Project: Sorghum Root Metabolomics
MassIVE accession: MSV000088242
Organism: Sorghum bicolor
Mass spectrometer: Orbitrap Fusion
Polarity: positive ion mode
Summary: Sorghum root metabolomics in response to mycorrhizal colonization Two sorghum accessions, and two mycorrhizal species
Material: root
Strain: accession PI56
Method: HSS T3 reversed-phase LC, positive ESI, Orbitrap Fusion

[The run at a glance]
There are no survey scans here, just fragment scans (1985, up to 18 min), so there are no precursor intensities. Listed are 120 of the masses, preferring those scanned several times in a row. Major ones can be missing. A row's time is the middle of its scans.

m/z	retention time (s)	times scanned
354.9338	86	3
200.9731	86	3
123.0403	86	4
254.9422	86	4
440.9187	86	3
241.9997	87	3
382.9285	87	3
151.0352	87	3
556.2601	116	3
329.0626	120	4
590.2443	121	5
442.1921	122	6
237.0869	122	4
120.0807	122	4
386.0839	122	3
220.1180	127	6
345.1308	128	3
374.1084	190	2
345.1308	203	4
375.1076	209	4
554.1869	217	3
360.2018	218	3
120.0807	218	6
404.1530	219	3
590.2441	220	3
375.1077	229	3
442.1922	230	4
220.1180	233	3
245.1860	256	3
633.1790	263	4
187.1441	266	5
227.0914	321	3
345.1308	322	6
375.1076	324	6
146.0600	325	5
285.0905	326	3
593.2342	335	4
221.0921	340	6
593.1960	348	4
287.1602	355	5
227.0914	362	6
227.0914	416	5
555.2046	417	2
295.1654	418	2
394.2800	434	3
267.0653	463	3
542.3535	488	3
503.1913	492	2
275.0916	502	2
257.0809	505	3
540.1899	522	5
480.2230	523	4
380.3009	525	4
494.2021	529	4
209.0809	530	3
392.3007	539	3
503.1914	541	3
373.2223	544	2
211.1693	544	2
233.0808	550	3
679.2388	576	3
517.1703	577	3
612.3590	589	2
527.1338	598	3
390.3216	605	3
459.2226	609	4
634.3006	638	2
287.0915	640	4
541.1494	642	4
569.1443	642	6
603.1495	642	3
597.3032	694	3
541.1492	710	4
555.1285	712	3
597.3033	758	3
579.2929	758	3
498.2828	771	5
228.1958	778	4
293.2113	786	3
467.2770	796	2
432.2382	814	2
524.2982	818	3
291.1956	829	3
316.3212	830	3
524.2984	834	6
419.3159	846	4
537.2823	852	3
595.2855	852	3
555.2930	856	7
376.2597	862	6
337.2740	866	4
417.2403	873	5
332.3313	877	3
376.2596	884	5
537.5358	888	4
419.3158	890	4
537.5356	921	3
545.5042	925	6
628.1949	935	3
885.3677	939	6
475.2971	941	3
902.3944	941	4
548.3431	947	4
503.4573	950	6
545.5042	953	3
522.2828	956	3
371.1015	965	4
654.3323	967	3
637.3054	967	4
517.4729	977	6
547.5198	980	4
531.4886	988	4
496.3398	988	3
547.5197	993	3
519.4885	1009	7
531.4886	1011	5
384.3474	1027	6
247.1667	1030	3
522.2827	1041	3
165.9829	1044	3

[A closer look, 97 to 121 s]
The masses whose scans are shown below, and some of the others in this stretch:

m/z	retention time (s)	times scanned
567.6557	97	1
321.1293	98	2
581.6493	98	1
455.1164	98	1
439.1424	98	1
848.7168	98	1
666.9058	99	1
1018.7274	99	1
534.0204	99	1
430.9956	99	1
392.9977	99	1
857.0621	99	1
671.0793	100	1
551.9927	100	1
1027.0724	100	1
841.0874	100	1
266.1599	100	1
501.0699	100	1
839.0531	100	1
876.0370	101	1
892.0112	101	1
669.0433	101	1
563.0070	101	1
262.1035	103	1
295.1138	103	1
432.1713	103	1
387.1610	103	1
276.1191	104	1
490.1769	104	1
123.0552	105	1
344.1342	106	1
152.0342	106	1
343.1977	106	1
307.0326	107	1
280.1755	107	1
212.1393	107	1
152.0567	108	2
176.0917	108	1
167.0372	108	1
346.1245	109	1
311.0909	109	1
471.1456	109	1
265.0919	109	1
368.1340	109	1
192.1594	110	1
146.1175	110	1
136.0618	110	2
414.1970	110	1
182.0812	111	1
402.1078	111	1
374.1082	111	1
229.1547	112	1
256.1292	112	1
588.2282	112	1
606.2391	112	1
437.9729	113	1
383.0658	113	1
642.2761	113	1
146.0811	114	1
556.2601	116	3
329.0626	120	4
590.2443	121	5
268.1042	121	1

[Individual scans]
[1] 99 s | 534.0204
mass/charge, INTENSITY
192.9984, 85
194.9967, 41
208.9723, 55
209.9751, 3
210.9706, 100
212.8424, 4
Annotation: Likely inorganic or metal-containing ion.

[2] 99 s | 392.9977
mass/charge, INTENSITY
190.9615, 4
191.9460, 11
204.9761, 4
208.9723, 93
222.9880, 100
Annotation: Likely inorganic or metal-containing ion.

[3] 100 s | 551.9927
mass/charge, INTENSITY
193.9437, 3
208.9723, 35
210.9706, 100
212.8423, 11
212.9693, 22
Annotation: Likely inorganic or metal-containing ion.

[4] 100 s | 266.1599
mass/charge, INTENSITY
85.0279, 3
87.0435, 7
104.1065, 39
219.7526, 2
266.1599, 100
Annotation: [M]+ of C11H24NO6; a weak lead is C[N+](C)(C)CCOC1OC(CO)C(O)C(O)C1O or something close to it. Likely class: Organooxygen compounds.
Annotated peaks:
  266.1599: C11H24NO6+ precursor
  104.1065: C5H14NO+
  87.0435: C4H7O2+
  85.0279: C4H5O2+

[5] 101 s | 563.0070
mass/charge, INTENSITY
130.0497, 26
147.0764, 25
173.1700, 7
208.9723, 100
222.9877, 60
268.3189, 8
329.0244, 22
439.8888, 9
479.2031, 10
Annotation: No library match. No formula scored well. Fragments with one fitting formula: 147.0764 C5H11N2O3+, 130.0497 C5H8NO3+.

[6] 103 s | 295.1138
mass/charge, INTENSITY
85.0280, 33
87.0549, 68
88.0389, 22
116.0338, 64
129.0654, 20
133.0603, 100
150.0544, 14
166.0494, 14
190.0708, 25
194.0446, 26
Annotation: Ion C10H19N2O8+, likely [M+H]+ of C10H18N2O8; structure open. Likely class: Carboxylic acids and derivatives.
Annotated peaks:
  194.0446: C9H8NO4+
  190.0708: C7H12NO5+
  166.0494: C8H8NO3+
  150.0544: C8H8NO2+
  133.0603: C4H9N2O3+
  129.0654: C5H9N2O2+
  116.0338: C4H6NO3+
  88.0389: C3H6NO2+
  87.0549: C3H7N2O+
  85.0280: C4H5O2+
Ranked candidates for C10H18N2O8 [M+H]+:
  NC(=O)CC(NC1OC(CO)C(O)C(O)C1O)C(=O)O 0.14
  not listed 0.86

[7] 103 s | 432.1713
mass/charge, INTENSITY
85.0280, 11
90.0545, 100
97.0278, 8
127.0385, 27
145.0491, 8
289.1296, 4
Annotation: Tentative composition C15H30NO13+. This ion alone may not settle the call.
Annotated peaks:
  145.0491: C6H9O4+
  127.0385: C6H7O3+
  97.0278: C5H5O2+
  90.0545: C3H8NO2+
  85.0280: C4H5O2+

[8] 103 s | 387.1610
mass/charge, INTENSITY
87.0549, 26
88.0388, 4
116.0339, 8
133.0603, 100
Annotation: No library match. Tentative formulas, best first: C13H27N2O11+ 0.78. Assuming C13H27N2O11+: assigned ions: 133.0603 C4H9N2O3+, 116.0339 C4H6NO3+, 87.0549 C3H7N2O+.

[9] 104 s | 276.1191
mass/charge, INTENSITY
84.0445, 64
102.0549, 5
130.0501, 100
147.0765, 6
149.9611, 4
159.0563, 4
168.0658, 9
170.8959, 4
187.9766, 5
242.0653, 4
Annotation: Level 2: gamma-Glutamylglutamine | C10H17N3O6 | [M+H]+ | NC(=O)CCC(NC(=O)CCC(N)C(=O)O)C(=O)O The isomer Glu-Gln (N=C(O)CCC(N=C(O)C(N)CCC(=O)O)C(=O)O) fits about as well.
Annotated peaks:
  168.0658: C8H10NO3+
  147.0765: C5H11N2O3+
  130.0501: C5H8NO3+
  84.0445: C4H6NO+

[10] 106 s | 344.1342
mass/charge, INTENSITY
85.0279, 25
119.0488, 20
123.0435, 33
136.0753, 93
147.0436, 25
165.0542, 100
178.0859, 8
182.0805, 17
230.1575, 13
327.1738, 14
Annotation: Ion formula C15H22NO8+; adduct and structure open.
Annotated peaks:
  182.0805: C9H12NO3+
  178.0859: C10H12NO2+
  165.0542: C9H9O3+
  147.0436: C9H7O2+
  136.0753: C8H10NO+
  123.0435: C7H7O2+
  119.0488: C8H7O+
  85.0279: C4H5O2+

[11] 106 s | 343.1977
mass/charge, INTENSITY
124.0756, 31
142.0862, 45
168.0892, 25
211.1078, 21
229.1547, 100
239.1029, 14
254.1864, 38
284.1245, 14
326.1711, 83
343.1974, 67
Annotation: Ion formula C15H27N4O5+; adduct and structure open.
Annotated peaks:
  343.1974: C15H27N4O5+ precursor
  326.1711: C15H24N3O5+ loss of NH3
  254.1864: C13H24N3O2+ loss of C2H3NO3
  239.1029: C11H15N2O4+
  229.1547: C11H21N2O3+
  211.1078: C10H15N2O3+
  168.0892: C8H12N2O2+•
  142.0862: C7H12NO2+
  124.0756: C7H10NO+

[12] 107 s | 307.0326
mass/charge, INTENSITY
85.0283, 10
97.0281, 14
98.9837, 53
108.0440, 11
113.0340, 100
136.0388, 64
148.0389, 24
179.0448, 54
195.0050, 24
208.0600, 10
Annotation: Ion formula C9H12N2O8P+; adduct and structure open.
Annotated peaks:
  195.0050: C5H8O6P+
  179.0448: C8H7N2O3+
  148.0389: C8H6NO2+
  136.0388: C7H6NO2+
  113.0340: C4H5N2O2+
  108.0440: C6H6NO+
  98.9837: H4O4P+
  97.0281: C5H5O2+
  85.0283: C4H5O2+
Ranked candidates for C9H11N2O8P [M+H]+:
  O=C1CC2OCC3OC(C4OP(=O)(O)OC34)N2C(=O)N1 0.11
  O=c1ccn2c(n1)OC1C(OP(=O)(O)O)C(CO)OC12 (in silico) 0.04
  not listed 0.85

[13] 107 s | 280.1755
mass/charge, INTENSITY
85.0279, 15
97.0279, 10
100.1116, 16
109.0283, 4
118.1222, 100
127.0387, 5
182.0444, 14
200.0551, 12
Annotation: Ion C12H26NO6+, likely [M+H]+ of C12H25NO6; structure open.
Annotated peaks:
  127.0387: C6H7O3+
  118.1222: C6H16NO+
  109.0283: C6H5O2+
  100.1116: C6H14N+
  97.0279: C5H5O2+
  85.0279: C4H5O2+
Ranked candidates for C12H25NO6 [M+H]+:
  CCN(CC)CCOC1OC(CO)C(O)C(O)C1O (in silico) 0.09
  2-(6-aminohexoxy)-6-(hydroxymethyl)oxane-3,4,5-triol, NCCCCCCOC1OC(CO)C(O)C(O)C1O 0.05
  CCCCNCCOC1OC(CO)C(O)C(O)C1O (in silico) 0.03
  not listed 0.83

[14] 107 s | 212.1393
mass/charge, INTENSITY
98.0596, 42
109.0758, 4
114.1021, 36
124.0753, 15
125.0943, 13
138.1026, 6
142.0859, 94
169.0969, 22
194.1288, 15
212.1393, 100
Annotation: Ion formula C10H18N3O2+; adduct and structure open.
Annotated peaks:
  212.1393: C10H18N3O2+ precursor
  194.1288: C10H16N3O+ loss of H2O
  169.0969: C8H13N2O2+ loss of C2H5N
  142.0859: C7H12NO2+ loss of C3H6N2
  138.1026: C7H12N3+ loss of C3H6O2
  124.0753: C7H10NO+ loss of C3H8N2O
  114.1021: C5H12N3+ loss of C5H6O2
  109.0758: C6H9N2+
  98.0596: C5H8NO+

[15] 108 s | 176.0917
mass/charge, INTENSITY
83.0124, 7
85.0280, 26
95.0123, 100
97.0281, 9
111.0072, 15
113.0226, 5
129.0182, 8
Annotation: Ion formula C7H14NO4+; adduct and structure open.
Annotated peaks:
  113.0226: C5H5O3+
  97.0281: C5H5O2+
  95.0123: C5H3O2+
  85.0280: C4H5O2+ loss of C3H9NO2
  83.0124: C4H3O2+

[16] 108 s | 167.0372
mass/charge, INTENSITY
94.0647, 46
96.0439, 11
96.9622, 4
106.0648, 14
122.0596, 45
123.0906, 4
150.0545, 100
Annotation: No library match. No formula scored well. Fragments with one fitting formula: 106.0648 C7H8N+.

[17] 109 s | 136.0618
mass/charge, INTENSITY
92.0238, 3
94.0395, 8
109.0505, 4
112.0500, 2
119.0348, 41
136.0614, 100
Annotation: Ion formula C5H6N5+; adduct and structure open.
Annotated peaks:
  136.0614: C5H6N5+ precursor
  119.0348: C5H3N4+ loss of NH3
  109.0505: C4H5N4+ loss of HCN
  94.0395: C4H4N3+ loss of CH2N2
  92.0238: C4H2N3+ loss of CH4N2

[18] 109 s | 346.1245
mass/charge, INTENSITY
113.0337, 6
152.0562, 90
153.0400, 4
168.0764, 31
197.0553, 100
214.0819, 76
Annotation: Tentatively 3-(3-amino-3-carboxypropyl)uridine, NC(CCn1c(=O)ccn(C2OC(CO)C(O)C2O)c1=O)C(=O)O (C13H19N3O8, [M+H]+). Likely class: Pyrimidine nucleosides.
Annotated peaks:
  214.0819: C8H12N3O4+
  197.0553: C8H9N2O4+
  168.0764: C7H10N3O2+
  113.0337: C4H5N2O2+
Ranked candidates for C13H19N3O8 [M+H]+:
  3-(3-amino-3-carboxypropyl)uridine, NC(CCn1c(=O)ccn(C2OC(CO)C(O)C2O)c1=O)C(=O)O 0.69
  not listed 0.31

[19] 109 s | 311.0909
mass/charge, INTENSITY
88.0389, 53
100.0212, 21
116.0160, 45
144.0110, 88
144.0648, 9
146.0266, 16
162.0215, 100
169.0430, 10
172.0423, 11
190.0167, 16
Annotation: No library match. Tentative formulas, best first: C10H19N2O7S+ 0.82. The first would be C10H18N2O7S as [M+H]+. Assuming C10H19N2O7S+: peaks explained: 190.0167 C6H8NO4S+, 172.0423 C7H10NO2S+, 169.0430 C7H9N2OS+, 162.0215 C5H8NO3S+, 146.0266 C5H8NO2S+, 144.0648 C6H10NO3+, 144.0110 C5H6NO2S+, 116.0160 C4H6NOS+, 100.0212 C4H6NS+, 88.0389 C3H6NO2+.

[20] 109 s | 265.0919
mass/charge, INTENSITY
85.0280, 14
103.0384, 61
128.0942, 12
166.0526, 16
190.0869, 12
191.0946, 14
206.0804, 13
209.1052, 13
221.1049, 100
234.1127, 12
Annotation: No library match. No formula scored well. Mass differences fit C6H10O5 to 103.0384, C6H12O6 to 85.0280. Fragments with one fitting formula: 103.0384 C4H7O3+, 85.0280 C4H5O2+.

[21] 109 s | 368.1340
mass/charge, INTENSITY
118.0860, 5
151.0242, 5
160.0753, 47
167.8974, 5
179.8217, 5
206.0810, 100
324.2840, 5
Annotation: Tentative composition C17H22NO8+.
Annotated peaks:
  206.0810: C11H12NO3+
  160.0753: C10H10NO+
  151.0242: C4H7O6+
  118.0860: C5H12NO2+
Ranked candidates for C17H21NO8 [M+H]+:
  COc1cc(OC)c2c(OC3OC(CO)C(O)C(O)C3O)ccnc2c1 0.14
  not listed 0.86

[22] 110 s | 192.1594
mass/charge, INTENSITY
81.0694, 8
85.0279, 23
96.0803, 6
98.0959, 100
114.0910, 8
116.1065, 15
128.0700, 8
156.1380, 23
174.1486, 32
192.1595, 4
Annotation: Tentative: Triisopropanolamine (C9H21NO3, [M+H]+), CC(O)CN(CC(C)O)CC(C)O, or a close isomer.
Annotated peaks:
  192.1595: C9H22NO3+ precursor
  174.1486: C9H20NO2+ loss of H2O
  156.1380: C9H18NO+ loss of 2 H2O
  116.1065: C6H14NO+ loss of C3H8O2
  114.0910: C6H12NO+
  98.0959: C6H12N+
  96.0803: C6H10N+
  81.0694: C6H9+

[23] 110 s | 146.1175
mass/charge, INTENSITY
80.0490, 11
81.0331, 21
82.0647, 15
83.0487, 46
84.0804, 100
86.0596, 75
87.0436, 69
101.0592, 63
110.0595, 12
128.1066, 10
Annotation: Ion formula C7H16NO2+; adduct and structure open. Likely class: Fatty Acyls.
Annotated peaks:
  128.1066: C7H14NO+ loss of H2O
  101.0592: C5H9O2+ loss of C2H7N
  87.0436: C4H7O2+ loss of C3H9N
  86.0596: C4H8NO+ loss of C3H8O
  84.0804: C5H10N+ loss of C2H6O2
  83.0487: C5H7O+
  82.0647: C5H8N+
  80.0490: C5H6N+

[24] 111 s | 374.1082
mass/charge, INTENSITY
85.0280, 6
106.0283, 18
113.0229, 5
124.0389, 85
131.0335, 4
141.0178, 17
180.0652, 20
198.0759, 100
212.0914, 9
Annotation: Ion formula C15H20NO10+; adduct and structure open. Likely class: Organooxygen compounds.
Annotated peaks:
  212.0914: C10H14NO4+
  198.0759: C9H12NO4+
  180.0652: C9H10NO3+
  141.0178: C6H5O4+
  124.0389: C6H6NO2+
  113.0229: C5H5O3+
  106.0283: C6H4NO+
  85.0280: C4H5O2+

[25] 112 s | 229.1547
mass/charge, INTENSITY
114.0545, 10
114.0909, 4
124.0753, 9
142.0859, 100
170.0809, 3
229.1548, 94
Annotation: Ion formula C11H21N2O3+; adduct and structure open.
Annotated peaks:
  229.1548: C11H21N2O3+ precursor
  142.0859: C7H12NO2+ loss of C4H9NO
  124.0753: C7H10NO+
  114.0909: C6H12NO+
  114.0545: C5H8NO2+
Ranked candidates:
  Tmap, CC(C(=O)N1CCCC1C(=O)[O-])[N+](C)(C)C as [M]+ 0.40
  C[N+](C)(C)CCC(=O)N1CCCC1C(=O)O as [M]+ (in silico) 0.03
  not listed 0.57

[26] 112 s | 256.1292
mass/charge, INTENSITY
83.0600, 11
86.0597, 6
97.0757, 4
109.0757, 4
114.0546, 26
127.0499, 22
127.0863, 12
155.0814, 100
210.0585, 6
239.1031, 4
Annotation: Ion formula C11H18N3O4+; adduct and structure open. Likely class: Carboxylic acids and derivatives.
Annotated peaks:
  155.0814: C7H11N2O2+
  127.0863: C6H11N2O+
  127.0499: C5H7N2O2+
  114.0546: C5H8NO2+
  97.0757: C5H9N2+
  86.0597: C4H8NO+
  83.0600: C4H7N2+

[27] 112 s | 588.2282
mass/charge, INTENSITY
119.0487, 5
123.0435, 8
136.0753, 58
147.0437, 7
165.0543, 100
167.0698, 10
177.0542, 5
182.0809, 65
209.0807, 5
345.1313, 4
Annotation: Tentative composition C26H38NO14+. This ion alone may not settle the call.
Annotated peaks:
  209.0807: C11H13O4+
  182.0809: C9H12NO3+
  177.0542: C10H9O3+
  167.0698: C9H11O3+
  165.0543: C9H9O3+
  147.0437: C9H7O2+
  136.0753: C8H10NO+
  123.0435: C7H7O2+
  119.0487: C8H7O+

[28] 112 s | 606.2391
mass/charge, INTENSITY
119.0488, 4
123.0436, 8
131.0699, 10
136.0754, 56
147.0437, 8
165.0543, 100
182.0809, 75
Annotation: Tentative composition C26H40NO15+.
Annotated peaks:
  182.0809: C9H12NO3+
  165.0543: C9H9O3+
  147.0437: C9H7O2+
  136.0754: C8H10NO+
  131.0699: C6H11O3+
  123.0436: C7H7O2+

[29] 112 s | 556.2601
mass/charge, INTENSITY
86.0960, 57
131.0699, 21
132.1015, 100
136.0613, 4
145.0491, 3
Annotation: Tentative composition C23H42NO14+.
Annotated peaks:
  132.1015: C6H14NO2+
  131.0699: C6H11O3+
  86.0960: C5H12N+

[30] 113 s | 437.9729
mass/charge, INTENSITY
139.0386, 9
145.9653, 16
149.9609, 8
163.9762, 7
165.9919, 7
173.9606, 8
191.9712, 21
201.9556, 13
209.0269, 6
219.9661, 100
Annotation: Likely inorganic or metal-containing ion.

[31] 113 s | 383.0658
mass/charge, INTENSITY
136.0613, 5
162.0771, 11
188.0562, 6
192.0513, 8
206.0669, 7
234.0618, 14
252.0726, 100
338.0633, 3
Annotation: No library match. No formula scored well. Fragments with one fitting formula: 162.0771 C7H8N5+, 136.0613 C5H6N5+.

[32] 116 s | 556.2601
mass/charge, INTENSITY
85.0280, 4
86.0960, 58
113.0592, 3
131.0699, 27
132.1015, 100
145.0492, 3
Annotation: Tentative composition C23H42NO14+.
Annotated peaks:
  132.1015: C6H14NO2+
  131.0699: C6H11O3+
  86.0960: C5H12N+

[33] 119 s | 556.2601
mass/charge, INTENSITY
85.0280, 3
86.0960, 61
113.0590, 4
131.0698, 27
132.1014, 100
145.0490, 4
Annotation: Tentative composition C23H42NO14+.
Annotated peaks:
  145.0490: C6H9O4+
  132.1014: C6H14NO2+
  131.0698: C6H11O3+
  113.0590: C6H9O2+
  86.0960: C5H12N+

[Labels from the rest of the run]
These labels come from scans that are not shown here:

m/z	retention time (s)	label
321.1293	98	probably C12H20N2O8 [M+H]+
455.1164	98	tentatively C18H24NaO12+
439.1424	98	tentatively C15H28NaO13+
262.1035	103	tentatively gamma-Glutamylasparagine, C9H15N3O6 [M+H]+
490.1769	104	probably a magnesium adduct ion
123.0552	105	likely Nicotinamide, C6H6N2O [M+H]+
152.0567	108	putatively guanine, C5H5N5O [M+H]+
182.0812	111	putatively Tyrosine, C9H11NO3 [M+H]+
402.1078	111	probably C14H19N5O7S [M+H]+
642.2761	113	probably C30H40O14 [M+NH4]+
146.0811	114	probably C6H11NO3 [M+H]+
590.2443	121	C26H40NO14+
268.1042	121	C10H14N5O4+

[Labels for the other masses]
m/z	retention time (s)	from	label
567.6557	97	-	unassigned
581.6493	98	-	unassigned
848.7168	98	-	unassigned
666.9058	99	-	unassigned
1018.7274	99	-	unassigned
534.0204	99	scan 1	probably an inorganic or metal-containing ion
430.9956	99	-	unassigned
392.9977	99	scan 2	probably an inorganic or metal-containing ion
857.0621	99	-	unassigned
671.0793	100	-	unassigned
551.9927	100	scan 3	probably an inorganic or metal-containing ion
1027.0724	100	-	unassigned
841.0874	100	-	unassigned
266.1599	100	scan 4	tentatively C[N+](C)(C)CCOC1OC(CO)C(O)C(O)C1O or an isomer, C11H24NO6 [M]+
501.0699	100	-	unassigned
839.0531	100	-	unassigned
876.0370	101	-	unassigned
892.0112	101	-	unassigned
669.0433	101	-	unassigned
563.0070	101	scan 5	unassigned
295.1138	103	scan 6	probably C10H18N2O8 [M+H]+
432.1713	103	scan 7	tentatively C15H30NO13+
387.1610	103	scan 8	unassigned
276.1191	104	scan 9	putatively gamma-Glutamylglutamine or an isomer, C10H17N3O6 [M+H]+
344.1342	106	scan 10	C15H22NO8+
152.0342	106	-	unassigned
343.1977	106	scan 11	C15H27N4O5+
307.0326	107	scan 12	C9H12N2O8P+
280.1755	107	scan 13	probably C12H25NO6 [M+H]+
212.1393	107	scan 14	C10H18N3O2+
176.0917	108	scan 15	C7H14NO4+
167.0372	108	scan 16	unassigned
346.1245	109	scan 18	tentatively 3-(3-amino-3-carboxypropyl)uridine, C13H19N3O8 [M+H]+
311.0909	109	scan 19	unassigned
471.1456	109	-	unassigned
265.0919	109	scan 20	unassigned
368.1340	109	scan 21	tentatively C17H22NO8+
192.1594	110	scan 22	tentatively Triisopropanolamine or an isomer, C9H21NO3 [M+H]+, usually a lab contaminant
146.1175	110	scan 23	C7H16NO2+
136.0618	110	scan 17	C5H6N5+
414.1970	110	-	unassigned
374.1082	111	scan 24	C15H20NO10+
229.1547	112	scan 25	C11H21N2O3+
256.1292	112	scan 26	C11H18N3O4+
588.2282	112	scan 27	tentatively C26H38NO14+
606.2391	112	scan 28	tentatively C26H40NO15+
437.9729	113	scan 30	probably an inorganic or metal-containing ion
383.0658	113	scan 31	unassigned
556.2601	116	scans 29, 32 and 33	tentatively C23H42NO14+
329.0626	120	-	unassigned